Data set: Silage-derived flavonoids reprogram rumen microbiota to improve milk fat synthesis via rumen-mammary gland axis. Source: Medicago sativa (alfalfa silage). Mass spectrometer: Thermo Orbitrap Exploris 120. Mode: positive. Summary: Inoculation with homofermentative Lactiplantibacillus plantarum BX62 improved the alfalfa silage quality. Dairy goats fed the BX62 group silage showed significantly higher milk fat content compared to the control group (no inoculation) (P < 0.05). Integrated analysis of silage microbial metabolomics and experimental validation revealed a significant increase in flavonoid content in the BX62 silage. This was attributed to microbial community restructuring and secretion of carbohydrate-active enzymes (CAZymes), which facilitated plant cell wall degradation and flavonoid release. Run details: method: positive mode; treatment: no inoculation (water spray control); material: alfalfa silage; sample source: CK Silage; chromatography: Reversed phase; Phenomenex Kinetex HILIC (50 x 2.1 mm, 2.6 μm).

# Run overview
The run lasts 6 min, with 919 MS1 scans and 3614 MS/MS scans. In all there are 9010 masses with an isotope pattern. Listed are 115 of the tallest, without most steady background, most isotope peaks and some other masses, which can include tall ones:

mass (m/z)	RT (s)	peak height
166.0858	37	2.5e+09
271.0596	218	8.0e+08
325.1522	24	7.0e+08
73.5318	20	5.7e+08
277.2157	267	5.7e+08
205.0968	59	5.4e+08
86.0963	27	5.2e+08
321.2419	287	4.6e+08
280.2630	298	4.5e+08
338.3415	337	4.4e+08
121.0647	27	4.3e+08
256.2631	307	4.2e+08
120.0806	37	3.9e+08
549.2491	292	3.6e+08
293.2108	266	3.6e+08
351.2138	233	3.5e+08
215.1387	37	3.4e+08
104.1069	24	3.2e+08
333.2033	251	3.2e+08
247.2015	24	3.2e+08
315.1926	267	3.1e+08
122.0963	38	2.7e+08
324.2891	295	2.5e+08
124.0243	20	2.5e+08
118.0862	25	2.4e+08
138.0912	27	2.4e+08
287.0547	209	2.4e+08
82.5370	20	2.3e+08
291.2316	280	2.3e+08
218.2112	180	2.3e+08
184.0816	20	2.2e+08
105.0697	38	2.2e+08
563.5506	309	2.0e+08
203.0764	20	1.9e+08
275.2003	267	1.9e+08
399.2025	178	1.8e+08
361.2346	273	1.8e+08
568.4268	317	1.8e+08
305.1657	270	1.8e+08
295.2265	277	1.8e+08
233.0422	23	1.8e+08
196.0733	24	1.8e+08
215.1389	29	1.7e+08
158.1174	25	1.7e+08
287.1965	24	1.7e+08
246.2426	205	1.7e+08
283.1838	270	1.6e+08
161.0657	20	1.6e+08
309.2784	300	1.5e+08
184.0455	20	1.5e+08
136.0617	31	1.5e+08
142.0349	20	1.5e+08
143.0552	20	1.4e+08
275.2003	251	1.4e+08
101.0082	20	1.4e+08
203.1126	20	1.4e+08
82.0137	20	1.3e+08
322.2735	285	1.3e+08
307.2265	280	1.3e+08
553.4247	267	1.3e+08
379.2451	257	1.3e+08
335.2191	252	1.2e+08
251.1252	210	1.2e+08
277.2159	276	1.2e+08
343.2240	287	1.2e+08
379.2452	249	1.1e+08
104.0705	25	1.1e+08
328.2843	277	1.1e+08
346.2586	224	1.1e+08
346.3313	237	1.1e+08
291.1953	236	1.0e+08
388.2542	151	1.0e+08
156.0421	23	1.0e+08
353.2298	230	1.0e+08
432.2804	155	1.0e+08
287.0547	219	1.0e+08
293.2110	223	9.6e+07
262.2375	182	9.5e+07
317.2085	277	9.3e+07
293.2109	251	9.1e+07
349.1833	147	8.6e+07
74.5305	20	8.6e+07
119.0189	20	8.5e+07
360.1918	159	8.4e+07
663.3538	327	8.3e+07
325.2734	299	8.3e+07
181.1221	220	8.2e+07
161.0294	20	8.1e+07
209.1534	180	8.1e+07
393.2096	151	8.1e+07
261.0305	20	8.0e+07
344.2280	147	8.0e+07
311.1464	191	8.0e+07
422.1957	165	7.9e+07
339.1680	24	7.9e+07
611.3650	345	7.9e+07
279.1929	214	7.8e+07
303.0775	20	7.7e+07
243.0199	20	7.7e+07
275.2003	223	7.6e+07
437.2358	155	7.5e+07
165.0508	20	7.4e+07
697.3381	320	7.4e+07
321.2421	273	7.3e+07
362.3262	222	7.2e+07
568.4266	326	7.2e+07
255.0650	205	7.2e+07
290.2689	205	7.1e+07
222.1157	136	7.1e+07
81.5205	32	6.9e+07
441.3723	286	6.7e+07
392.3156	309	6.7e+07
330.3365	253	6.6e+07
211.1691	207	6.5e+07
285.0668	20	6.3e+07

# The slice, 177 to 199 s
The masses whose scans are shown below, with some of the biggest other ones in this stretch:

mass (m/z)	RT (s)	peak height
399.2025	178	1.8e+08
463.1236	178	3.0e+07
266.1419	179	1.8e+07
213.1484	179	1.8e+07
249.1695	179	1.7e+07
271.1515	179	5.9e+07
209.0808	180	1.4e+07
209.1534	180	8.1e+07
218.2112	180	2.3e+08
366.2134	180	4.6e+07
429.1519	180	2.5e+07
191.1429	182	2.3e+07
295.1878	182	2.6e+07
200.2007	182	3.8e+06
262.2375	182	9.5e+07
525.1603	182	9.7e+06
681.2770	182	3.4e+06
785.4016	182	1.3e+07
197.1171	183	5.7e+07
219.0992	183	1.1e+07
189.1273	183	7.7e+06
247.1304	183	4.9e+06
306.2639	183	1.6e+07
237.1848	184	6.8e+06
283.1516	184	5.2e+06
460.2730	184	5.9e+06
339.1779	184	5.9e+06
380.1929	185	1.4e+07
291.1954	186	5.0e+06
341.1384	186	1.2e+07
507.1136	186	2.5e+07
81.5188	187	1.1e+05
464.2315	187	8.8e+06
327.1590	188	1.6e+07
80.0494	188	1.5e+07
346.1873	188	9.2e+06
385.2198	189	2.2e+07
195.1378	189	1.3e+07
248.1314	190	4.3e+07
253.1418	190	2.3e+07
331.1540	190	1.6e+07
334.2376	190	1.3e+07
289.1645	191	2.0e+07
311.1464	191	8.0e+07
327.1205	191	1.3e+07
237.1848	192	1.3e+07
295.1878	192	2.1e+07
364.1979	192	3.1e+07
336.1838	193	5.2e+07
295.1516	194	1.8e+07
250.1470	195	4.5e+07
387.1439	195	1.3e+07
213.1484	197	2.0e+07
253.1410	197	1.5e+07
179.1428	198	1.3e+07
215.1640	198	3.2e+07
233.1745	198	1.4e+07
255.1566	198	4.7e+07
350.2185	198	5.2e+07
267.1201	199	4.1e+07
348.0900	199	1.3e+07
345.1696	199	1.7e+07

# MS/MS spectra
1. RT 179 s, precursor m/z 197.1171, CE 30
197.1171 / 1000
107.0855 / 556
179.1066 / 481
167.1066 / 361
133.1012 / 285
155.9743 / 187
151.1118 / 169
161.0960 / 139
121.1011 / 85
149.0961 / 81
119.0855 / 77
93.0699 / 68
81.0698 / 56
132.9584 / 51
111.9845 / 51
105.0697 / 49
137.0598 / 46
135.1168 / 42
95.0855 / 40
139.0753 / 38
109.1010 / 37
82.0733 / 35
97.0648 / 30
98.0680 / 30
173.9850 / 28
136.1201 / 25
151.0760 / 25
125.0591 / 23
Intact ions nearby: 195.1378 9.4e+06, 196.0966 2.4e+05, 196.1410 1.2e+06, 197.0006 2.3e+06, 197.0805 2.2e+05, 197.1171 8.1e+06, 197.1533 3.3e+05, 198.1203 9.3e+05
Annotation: [M+H]+ of C11H16O3. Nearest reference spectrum Loliolide, CC1(C)CC(O)CC2(C)OC(=O)C=C12; the fit is partial, so an isomer is as likely.

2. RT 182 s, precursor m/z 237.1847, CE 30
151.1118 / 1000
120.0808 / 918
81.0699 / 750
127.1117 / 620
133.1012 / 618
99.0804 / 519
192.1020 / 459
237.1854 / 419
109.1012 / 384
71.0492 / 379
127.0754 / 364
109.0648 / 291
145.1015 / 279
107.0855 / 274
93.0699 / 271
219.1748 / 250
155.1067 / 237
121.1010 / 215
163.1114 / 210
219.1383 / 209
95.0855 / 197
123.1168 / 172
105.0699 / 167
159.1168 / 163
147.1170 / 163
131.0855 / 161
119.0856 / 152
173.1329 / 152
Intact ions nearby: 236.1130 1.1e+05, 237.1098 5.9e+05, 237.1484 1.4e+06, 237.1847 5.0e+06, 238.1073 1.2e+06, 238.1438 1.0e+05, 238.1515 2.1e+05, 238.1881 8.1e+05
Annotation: Losses from the precursor: H2O to 219.1748. Small ions: 151.1118 C10H15O+, 133.1012 C10H13+, 127.1117 C8H15O+, 99.0804 C6H11O+, 81.0699 C6H9+. No confident formula. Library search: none.

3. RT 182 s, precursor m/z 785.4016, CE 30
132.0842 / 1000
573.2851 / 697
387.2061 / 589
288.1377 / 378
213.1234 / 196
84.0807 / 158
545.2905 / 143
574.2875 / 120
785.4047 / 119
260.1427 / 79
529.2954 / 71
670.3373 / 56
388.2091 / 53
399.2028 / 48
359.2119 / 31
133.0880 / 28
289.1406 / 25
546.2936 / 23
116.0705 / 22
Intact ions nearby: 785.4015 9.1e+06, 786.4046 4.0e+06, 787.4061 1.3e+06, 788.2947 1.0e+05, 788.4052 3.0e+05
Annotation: Likely formula C38H56N8O8S ([M+H]+, ion C38H57N8O8S+). This scan alone may not settle the call. Estimated probability 0.73.

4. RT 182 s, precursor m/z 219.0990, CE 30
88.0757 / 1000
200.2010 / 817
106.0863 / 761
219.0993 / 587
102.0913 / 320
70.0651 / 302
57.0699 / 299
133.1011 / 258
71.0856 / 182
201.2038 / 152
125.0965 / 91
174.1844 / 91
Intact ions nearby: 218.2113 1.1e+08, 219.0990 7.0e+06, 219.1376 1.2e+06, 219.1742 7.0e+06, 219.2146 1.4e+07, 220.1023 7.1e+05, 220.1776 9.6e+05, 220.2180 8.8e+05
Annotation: Elutes with scan 1, and together they fit one molecule, C11H16O3, as [M+H]+ there and [M+Na]+ here. Going by this scan only: Small ions: 106.0863 C4H12NO2+, 102.0913 C5H12NO+, 88.0757 C4H10NO+, 70.0651 C4H8N+, 57.0699 C4H9+. Often a marker: 70.0651 (proline immonium); isomers are possible. No confident formula. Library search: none. The spectrum may be mixed.

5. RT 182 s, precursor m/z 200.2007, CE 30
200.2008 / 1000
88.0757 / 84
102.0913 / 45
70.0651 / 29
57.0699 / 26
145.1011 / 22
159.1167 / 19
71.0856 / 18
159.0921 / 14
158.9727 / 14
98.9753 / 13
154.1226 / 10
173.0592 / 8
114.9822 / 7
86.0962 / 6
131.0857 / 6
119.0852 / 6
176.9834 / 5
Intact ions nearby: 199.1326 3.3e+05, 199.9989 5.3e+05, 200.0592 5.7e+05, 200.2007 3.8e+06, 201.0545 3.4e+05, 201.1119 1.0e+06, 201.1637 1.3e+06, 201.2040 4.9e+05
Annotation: Fragment formulas: 102.0913 C5H12NO+, 88.0757 C4H10NO+, 86.0962 C5H12N+, 71.0856 C5H11+, 70.0651 C4H8N+, 57.0699 C4H9+. Likely formula C12H25NO ([M+H]+, ion C12H26NO+). Estimated probability 0.98.
Chance of each structure for C12H25NO [M+H]+:
4-octylmorpholine, CCCCCCCCN1CCOCC1 (39%)
4-(5-methylheptyl)morpholine, CCC(C)CCCCN1CCOCC1 (6%)
4-(6-methylheptyl)morpholine, CC(C)CCCCCN1CCOCC1 (4%)
something else (51%)

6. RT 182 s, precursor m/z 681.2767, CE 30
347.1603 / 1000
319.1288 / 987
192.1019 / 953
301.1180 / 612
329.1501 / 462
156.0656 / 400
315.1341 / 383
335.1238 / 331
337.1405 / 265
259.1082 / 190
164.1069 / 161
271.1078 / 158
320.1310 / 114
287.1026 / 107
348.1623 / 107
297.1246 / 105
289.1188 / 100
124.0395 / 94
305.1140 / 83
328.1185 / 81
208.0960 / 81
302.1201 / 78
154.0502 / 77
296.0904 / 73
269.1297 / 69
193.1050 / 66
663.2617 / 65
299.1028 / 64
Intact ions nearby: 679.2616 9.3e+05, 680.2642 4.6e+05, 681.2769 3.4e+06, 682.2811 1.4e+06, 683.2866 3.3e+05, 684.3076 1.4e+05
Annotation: Small ions: 164.1069 C10H14NO+, 156.0656 C7H10NO3+, 154.0502 C7H8NO3+, 124.0395 C6H6NO2+. No confident formula. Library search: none.

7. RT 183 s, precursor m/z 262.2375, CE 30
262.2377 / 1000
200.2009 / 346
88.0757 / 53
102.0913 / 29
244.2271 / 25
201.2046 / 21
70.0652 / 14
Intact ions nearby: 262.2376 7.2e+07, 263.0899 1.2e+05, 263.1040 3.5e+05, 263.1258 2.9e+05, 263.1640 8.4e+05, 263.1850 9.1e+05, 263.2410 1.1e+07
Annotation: Assigned product ions: 244.2271 C14H30NO2+, 200.2009 C12H26NO+, 102.0913 C5H12NO+, 88.0757 C4H10NO+, 70.0652 C4H8N+. [M+H]+ of C14H31NO3, probably 2-[2-(2-hydroxyethoxy)ethyl-octylamino]ethanol, CCCCCCCCN(CCO)CCOCCO. Estimated probability 0.70. Class: Organonitrogen compounds.
Chance of each structure for C14H31NO3 [M+H]+:
2-[2-(2-hydroxyethoxy)ethyl-octylamino]ethanol, CCCCCCCCN(CCO)CCOCCO (70%)
something else (30%)

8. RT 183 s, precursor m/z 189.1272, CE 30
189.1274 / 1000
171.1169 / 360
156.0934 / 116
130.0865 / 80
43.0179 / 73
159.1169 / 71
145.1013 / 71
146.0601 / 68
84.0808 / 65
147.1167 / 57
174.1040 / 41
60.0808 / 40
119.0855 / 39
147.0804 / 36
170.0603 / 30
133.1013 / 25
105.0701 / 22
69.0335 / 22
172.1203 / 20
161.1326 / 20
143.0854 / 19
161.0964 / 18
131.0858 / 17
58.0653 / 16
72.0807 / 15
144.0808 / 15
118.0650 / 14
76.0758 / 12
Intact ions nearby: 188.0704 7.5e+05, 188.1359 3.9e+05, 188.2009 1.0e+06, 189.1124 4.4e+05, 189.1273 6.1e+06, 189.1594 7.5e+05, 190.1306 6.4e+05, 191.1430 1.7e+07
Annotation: Fragment formulas: 171.1169 C13H15+, 159.1169 C12H15+, 145.1013 C11H13+, 43.0179 C2H3O+. The ion is best explained as C13H17O+.

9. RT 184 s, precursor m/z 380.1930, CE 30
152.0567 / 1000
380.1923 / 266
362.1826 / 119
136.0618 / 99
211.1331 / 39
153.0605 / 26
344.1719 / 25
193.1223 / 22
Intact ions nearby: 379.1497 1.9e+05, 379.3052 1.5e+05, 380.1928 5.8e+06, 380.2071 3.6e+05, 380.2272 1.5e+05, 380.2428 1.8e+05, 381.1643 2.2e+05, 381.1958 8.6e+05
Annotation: Losses from the precursor: H2O to 362.1826. Fragments: 362.1826 C17H24N5O4+, 152.0567 C5H6N5O+. Tentative composition C17H26N5O5+. Estimated probability 0.79.

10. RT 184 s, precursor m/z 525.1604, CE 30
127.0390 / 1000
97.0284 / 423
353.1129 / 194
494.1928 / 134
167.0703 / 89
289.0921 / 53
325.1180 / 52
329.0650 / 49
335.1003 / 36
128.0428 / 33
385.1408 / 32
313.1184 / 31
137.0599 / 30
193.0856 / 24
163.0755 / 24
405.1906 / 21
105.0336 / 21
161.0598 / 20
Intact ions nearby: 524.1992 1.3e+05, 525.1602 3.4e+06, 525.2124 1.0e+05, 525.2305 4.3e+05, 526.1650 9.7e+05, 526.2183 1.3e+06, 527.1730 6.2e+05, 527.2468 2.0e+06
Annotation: Peaks explained: 167.0703 C9H11O3+, 127.0390 C6H7O3+, 97.0284 C5H5O2+. Likely formula C24H28O13 ([M+H]+, ion C24H29O13+). Estimated probability 0.77.
Chance of each structure for C24H28O13 [M+H]+:
Cc1occc(=O)c1OC1OC(COC2OCC(O)(COC(=O)c3ccccc3)C2O)C(O)C(O)C1O (in silico) (10%)
Cc1occc(=O)c1OC1OC(CO)C(O)C(O)C1OC1OCC(O)(COC(=O)c2ccccc2)C1O (in silico) (4%)
something else (86%)

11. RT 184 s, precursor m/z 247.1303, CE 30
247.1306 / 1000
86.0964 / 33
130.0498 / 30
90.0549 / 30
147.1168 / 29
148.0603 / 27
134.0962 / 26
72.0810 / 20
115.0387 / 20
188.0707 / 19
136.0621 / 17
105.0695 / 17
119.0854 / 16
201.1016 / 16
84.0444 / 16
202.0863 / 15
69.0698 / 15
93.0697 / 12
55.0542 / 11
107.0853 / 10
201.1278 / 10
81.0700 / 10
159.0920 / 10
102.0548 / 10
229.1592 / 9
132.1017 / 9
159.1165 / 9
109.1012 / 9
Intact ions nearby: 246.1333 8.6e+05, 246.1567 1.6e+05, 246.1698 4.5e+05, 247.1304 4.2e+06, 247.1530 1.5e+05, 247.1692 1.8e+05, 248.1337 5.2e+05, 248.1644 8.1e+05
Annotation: Small ions: 148.0603 C5H10NO4+, 147.1168 C11H15+, 130.0498 C5H8NO3+, 90.0549 C3H8NO2+, 86.0964 C5H12N+. Often a marker: 86.0964 (leucine or isoleucine immonium); isomers are possible. No confident formula. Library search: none.

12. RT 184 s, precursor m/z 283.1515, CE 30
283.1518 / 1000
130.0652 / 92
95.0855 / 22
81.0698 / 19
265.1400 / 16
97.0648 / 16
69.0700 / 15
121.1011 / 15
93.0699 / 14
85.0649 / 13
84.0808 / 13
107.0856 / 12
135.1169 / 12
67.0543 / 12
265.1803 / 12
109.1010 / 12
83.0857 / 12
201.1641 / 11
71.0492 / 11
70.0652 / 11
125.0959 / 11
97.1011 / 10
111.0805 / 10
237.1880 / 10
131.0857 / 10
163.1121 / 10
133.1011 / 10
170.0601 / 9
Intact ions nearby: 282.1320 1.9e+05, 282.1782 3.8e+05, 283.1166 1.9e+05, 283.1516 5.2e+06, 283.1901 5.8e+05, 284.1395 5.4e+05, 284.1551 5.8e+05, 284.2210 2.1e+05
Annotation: Losses from the precursor: H2O to 265.1400. Small ions: 130.0652 C9H8N+, 97.0648 C6H9O+, 95.0855 C7H11+, 81.0698 C6H9+, 69.0700 C5H9+. Often a marker: 130.0652 (indole methylene); isomers are possible. No confident formula. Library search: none.

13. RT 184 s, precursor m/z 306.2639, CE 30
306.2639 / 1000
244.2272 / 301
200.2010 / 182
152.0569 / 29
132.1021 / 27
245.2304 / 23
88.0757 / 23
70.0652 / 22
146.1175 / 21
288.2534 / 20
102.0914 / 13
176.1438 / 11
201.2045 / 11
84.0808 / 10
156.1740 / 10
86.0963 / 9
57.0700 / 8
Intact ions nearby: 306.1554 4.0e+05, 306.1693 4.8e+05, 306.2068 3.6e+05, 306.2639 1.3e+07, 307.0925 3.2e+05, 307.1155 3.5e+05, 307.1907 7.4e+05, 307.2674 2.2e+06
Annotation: Fragment formulas: 244.2272 C14H30NO2+, 200.2010 C12H26NO+, 132.1021 C6H14NO2+, 88.0757 C4H10NO+. [M+H]+ of C16H35NO4; best candidate, uncertain: 2-[2-[2-(2-hydroxyethoxy)ethyl-octylamino]ethoxy]ethanol, CCCCCCCCN(CCOCCO)CCOCCO. Estimated probability 0.59.
Chance of each structure for C16H35NO4 [M+H]+:
2-[2-[2-(2-hydroxyethoxy)ethyl-octylamino]ethoxy]ethanol, CCCCCCCCN(CCOCCO)CCOCCO (59%)
something else (41%)

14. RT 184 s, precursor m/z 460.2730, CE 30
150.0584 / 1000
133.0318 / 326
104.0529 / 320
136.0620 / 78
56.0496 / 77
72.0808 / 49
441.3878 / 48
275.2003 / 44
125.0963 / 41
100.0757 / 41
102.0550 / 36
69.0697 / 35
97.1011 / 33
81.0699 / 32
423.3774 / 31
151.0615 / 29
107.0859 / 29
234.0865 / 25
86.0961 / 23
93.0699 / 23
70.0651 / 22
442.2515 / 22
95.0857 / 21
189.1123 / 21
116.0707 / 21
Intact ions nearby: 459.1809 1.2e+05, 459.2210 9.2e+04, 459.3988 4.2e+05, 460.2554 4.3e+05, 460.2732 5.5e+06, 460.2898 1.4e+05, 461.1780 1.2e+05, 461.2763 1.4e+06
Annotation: Peaks explained: 150.0584 C5H12NO2S+, 133.0318 C5H9O2S+. Likely formula C23H41NO6S ([M+H]+, ion C23H42NO6S+). Estimated probability 0.70. Class: Carboxylic acids and derivatives.

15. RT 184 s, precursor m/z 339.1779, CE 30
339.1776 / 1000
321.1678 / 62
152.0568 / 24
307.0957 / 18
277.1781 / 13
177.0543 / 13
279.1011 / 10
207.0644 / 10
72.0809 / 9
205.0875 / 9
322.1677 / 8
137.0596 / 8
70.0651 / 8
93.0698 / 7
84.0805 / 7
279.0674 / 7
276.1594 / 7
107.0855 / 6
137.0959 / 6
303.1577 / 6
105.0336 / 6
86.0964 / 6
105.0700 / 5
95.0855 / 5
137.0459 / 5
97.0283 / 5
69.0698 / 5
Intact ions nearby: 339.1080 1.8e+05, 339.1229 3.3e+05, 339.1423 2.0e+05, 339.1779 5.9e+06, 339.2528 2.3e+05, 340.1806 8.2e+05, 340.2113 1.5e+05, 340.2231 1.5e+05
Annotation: Losses from the precursor: H2O to 321.1678. Small ions: 107.0855 C8H11+, 93.0698 C7H9+, 84.0805 C5H10N+, 72.0809 C4H10N+, 70.0651 C4H8N+. Tentative formulas, best first: C14H23N6O4+, score 0.08. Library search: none.

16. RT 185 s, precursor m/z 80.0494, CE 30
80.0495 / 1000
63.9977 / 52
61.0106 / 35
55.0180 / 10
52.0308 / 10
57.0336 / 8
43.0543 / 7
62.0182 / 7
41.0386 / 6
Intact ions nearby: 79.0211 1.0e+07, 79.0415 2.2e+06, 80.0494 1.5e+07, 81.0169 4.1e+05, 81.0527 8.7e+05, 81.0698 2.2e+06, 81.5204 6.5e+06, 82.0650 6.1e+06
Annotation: Tentative composition C5H6N+.

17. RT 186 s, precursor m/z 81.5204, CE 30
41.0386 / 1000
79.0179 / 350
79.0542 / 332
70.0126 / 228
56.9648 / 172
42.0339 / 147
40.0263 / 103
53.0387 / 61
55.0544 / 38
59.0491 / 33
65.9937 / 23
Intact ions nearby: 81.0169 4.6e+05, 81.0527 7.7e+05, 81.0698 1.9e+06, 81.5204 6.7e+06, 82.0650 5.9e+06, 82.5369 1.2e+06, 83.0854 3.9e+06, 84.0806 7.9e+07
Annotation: No confident formula. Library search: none. The spectrum may be mixed.

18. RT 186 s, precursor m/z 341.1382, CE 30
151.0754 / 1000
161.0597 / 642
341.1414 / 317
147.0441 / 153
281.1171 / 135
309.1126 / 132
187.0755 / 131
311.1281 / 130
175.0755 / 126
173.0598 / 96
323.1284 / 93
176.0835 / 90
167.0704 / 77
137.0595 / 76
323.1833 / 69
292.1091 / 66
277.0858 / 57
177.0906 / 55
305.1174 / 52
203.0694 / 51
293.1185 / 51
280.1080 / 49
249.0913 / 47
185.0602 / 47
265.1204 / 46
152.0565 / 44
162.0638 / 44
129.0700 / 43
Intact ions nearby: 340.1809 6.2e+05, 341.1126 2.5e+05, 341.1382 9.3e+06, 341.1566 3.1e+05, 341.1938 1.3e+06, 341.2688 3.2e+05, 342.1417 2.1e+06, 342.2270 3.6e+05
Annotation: Fragments: 281.1171 C18H17O3+, 161.0597 C10H9O2+, 151.0754 C9H11O2+, 147.0441 C9H7O2+. Ion formula C20H21O5+; adduct and structure open. Estimated probability 0.99.

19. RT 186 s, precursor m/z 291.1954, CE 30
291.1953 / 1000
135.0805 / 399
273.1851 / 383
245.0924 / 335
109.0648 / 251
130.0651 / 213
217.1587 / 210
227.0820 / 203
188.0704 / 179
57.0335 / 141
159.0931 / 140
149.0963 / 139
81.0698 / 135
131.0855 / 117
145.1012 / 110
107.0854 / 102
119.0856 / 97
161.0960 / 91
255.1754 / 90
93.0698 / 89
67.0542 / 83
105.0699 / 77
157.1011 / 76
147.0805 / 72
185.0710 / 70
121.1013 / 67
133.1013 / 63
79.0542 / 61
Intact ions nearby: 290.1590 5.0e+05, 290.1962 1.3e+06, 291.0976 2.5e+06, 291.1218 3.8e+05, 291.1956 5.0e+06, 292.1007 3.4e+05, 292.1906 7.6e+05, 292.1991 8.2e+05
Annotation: Fragments: 273.1851 C18H25O2+, 135.0805 C9H11O+. Ion formula C18H27O3+; adduct and structure open. Estimated probability 0.99.

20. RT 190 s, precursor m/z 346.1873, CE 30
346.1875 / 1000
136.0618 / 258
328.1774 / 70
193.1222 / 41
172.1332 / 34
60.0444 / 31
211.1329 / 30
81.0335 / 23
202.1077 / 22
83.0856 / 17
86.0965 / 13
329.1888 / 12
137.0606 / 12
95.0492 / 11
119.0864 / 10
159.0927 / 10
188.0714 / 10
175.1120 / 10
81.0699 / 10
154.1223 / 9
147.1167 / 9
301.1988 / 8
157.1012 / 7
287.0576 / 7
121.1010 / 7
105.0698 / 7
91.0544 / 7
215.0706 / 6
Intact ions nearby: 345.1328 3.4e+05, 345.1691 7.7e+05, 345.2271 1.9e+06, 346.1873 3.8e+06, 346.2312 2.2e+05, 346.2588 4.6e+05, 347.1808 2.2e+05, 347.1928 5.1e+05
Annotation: Losses from the precursor: H2O to 328.1774. Tentative formulas, best first: C17H24N5O3+, score 0.76. If right, neutral C17H23N5O3, [M+H]+. Assuming C17H24N5O3+: fragment formulas: 328.1774 C17H22N5O2+, 193.1222 C12H17O2+, 172.1332 C9H18NO2+, 136.0618 C5H6N5+. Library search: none.

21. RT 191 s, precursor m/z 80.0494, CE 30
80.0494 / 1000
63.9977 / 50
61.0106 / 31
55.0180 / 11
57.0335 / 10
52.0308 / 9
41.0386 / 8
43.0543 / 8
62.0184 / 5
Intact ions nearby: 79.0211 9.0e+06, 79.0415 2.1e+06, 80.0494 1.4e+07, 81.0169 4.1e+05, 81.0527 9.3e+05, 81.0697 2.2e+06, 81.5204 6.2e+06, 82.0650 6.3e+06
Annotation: Tentative composition C5H6N+.

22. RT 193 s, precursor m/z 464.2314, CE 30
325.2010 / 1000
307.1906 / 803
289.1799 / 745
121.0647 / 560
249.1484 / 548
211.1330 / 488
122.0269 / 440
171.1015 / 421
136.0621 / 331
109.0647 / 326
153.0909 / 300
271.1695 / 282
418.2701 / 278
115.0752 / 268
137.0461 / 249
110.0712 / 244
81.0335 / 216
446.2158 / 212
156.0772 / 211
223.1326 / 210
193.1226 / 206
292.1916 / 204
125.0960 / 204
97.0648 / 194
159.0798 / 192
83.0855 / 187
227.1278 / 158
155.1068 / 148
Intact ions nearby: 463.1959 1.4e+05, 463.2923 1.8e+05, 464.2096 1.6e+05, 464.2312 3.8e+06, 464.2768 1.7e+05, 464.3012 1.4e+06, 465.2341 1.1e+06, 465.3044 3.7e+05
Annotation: Likely formula C21H37NO8S ([M+H]+, ion C21H38NO8S+). This scan alone may not settle the call. Estimated probability 0.72.

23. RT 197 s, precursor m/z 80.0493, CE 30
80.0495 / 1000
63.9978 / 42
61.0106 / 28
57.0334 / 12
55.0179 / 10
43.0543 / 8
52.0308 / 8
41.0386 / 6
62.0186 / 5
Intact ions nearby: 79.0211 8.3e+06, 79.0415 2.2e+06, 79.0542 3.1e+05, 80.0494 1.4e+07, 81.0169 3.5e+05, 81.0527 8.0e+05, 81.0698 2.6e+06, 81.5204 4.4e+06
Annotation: Tentative composition C5H6N+.

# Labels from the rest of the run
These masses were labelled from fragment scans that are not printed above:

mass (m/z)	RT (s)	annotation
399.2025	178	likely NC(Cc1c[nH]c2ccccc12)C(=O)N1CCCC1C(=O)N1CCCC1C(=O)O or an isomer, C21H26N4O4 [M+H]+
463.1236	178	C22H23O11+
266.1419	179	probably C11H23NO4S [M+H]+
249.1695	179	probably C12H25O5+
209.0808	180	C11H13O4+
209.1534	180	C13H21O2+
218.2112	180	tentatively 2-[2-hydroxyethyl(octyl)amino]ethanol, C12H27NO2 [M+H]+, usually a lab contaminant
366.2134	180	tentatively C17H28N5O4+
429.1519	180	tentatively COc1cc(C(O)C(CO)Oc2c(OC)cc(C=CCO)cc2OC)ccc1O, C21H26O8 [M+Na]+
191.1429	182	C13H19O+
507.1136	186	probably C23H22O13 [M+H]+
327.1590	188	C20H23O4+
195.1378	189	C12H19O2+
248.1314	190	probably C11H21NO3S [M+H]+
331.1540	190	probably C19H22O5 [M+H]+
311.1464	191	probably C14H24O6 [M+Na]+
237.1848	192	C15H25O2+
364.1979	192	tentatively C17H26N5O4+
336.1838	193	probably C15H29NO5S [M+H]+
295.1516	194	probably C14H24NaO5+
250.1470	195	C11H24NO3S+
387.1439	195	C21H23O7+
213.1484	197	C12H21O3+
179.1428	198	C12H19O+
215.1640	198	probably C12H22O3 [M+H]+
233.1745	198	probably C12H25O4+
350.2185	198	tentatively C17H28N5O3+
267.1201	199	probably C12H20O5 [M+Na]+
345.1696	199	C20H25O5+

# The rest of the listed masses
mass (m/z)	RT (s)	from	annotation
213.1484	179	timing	probably [M+H-2H2O]+ of the molecule that gives 249.1695 (C12H24O5)
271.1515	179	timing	probably [M+Na]+ of the molecule that gives 249.1695 (C12H24O5)
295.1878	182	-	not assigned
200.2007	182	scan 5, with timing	C12H26NO+, probably an in-source fragment of the molecule that gives 262.2375 (C14H31NO3), usually a lab contaminant
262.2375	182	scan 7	likely 2-[2-(2-hydroxyethoxy)ethyl-octylamino]ethanol, C14H31NO3 [M+H]+, usually a lab contaminant
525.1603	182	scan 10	probably C24H28O13 [M+H]+
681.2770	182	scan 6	not assigned
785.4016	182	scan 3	probably C38H56N8O8S [M+H]+
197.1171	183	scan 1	tentatively Loliolide or an isomer, C11H16O3 [M+H]+
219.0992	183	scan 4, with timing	probably [M+Na]+ of the molecule that gives 197.1171 (tentatively Loliolide or an isomer)
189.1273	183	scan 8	C13H17O+
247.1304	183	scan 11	not assigned
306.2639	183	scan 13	tentatively 2-[2-[2-(2-hydroxyethoxy)ethyl-octylamino]ethoxy]ethanol, C16H35NO4 [M+H]+, usually a lab contaminant
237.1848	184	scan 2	not assigned
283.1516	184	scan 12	not assigned
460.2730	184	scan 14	probably C23H41NO6S [M+H]+
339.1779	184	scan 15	not assigned
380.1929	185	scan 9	tentatively C17H26N5O5+
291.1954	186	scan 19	C18H27O3+
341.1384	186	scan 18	C20H21O5+
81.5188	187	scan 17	not assigned
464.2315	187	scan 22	probably C21H37NO8S [M+H]+
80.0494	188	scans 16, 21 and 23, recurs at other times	tentatively C5H6N+ (perhaps background, or a peak's tail)
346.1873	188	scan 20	not assigned
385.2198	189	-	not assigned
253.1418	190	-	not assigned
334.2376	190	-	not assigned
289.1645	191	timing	probably [M+H]+ of the molecule that gives 311.1464 (C14H24O6)
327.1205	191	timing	probably [M+K]+ of the molecule that gives 311.1464 (C14H24O6)
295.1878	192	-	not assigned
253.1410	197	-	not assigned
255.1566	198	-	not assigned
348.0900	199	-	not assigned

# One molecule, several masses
- At 179 s, 3 masses probably come from one molecule, C12H24O5: 249.1695 [M+H]+, 271.1515 [M+Na]+ and 213.1484 [M+H-2H2O]+.
- At 182 s, 2 masses probably come from one molecule, likely 2-[2-(2-hydroxyethoxy)ethyl-octylamino]ethanol (C14H31NO3), usually a lab contaminant: 262.2375 [M+H]+ and 200.2007 fragment.
- At 183 s, 2 masses probably come from one molecule, tentatively Loliolide or an isomer (C11H16O3): 197.1171 [M+H]+ and 219.0992 [M+Na]+.
- At 191 s, 3 masses probably come from one molecule, C14H24O6: 311.1464 [M+Na]+, 289.1645 [M+H]+ and 327.1205 [M+K]+.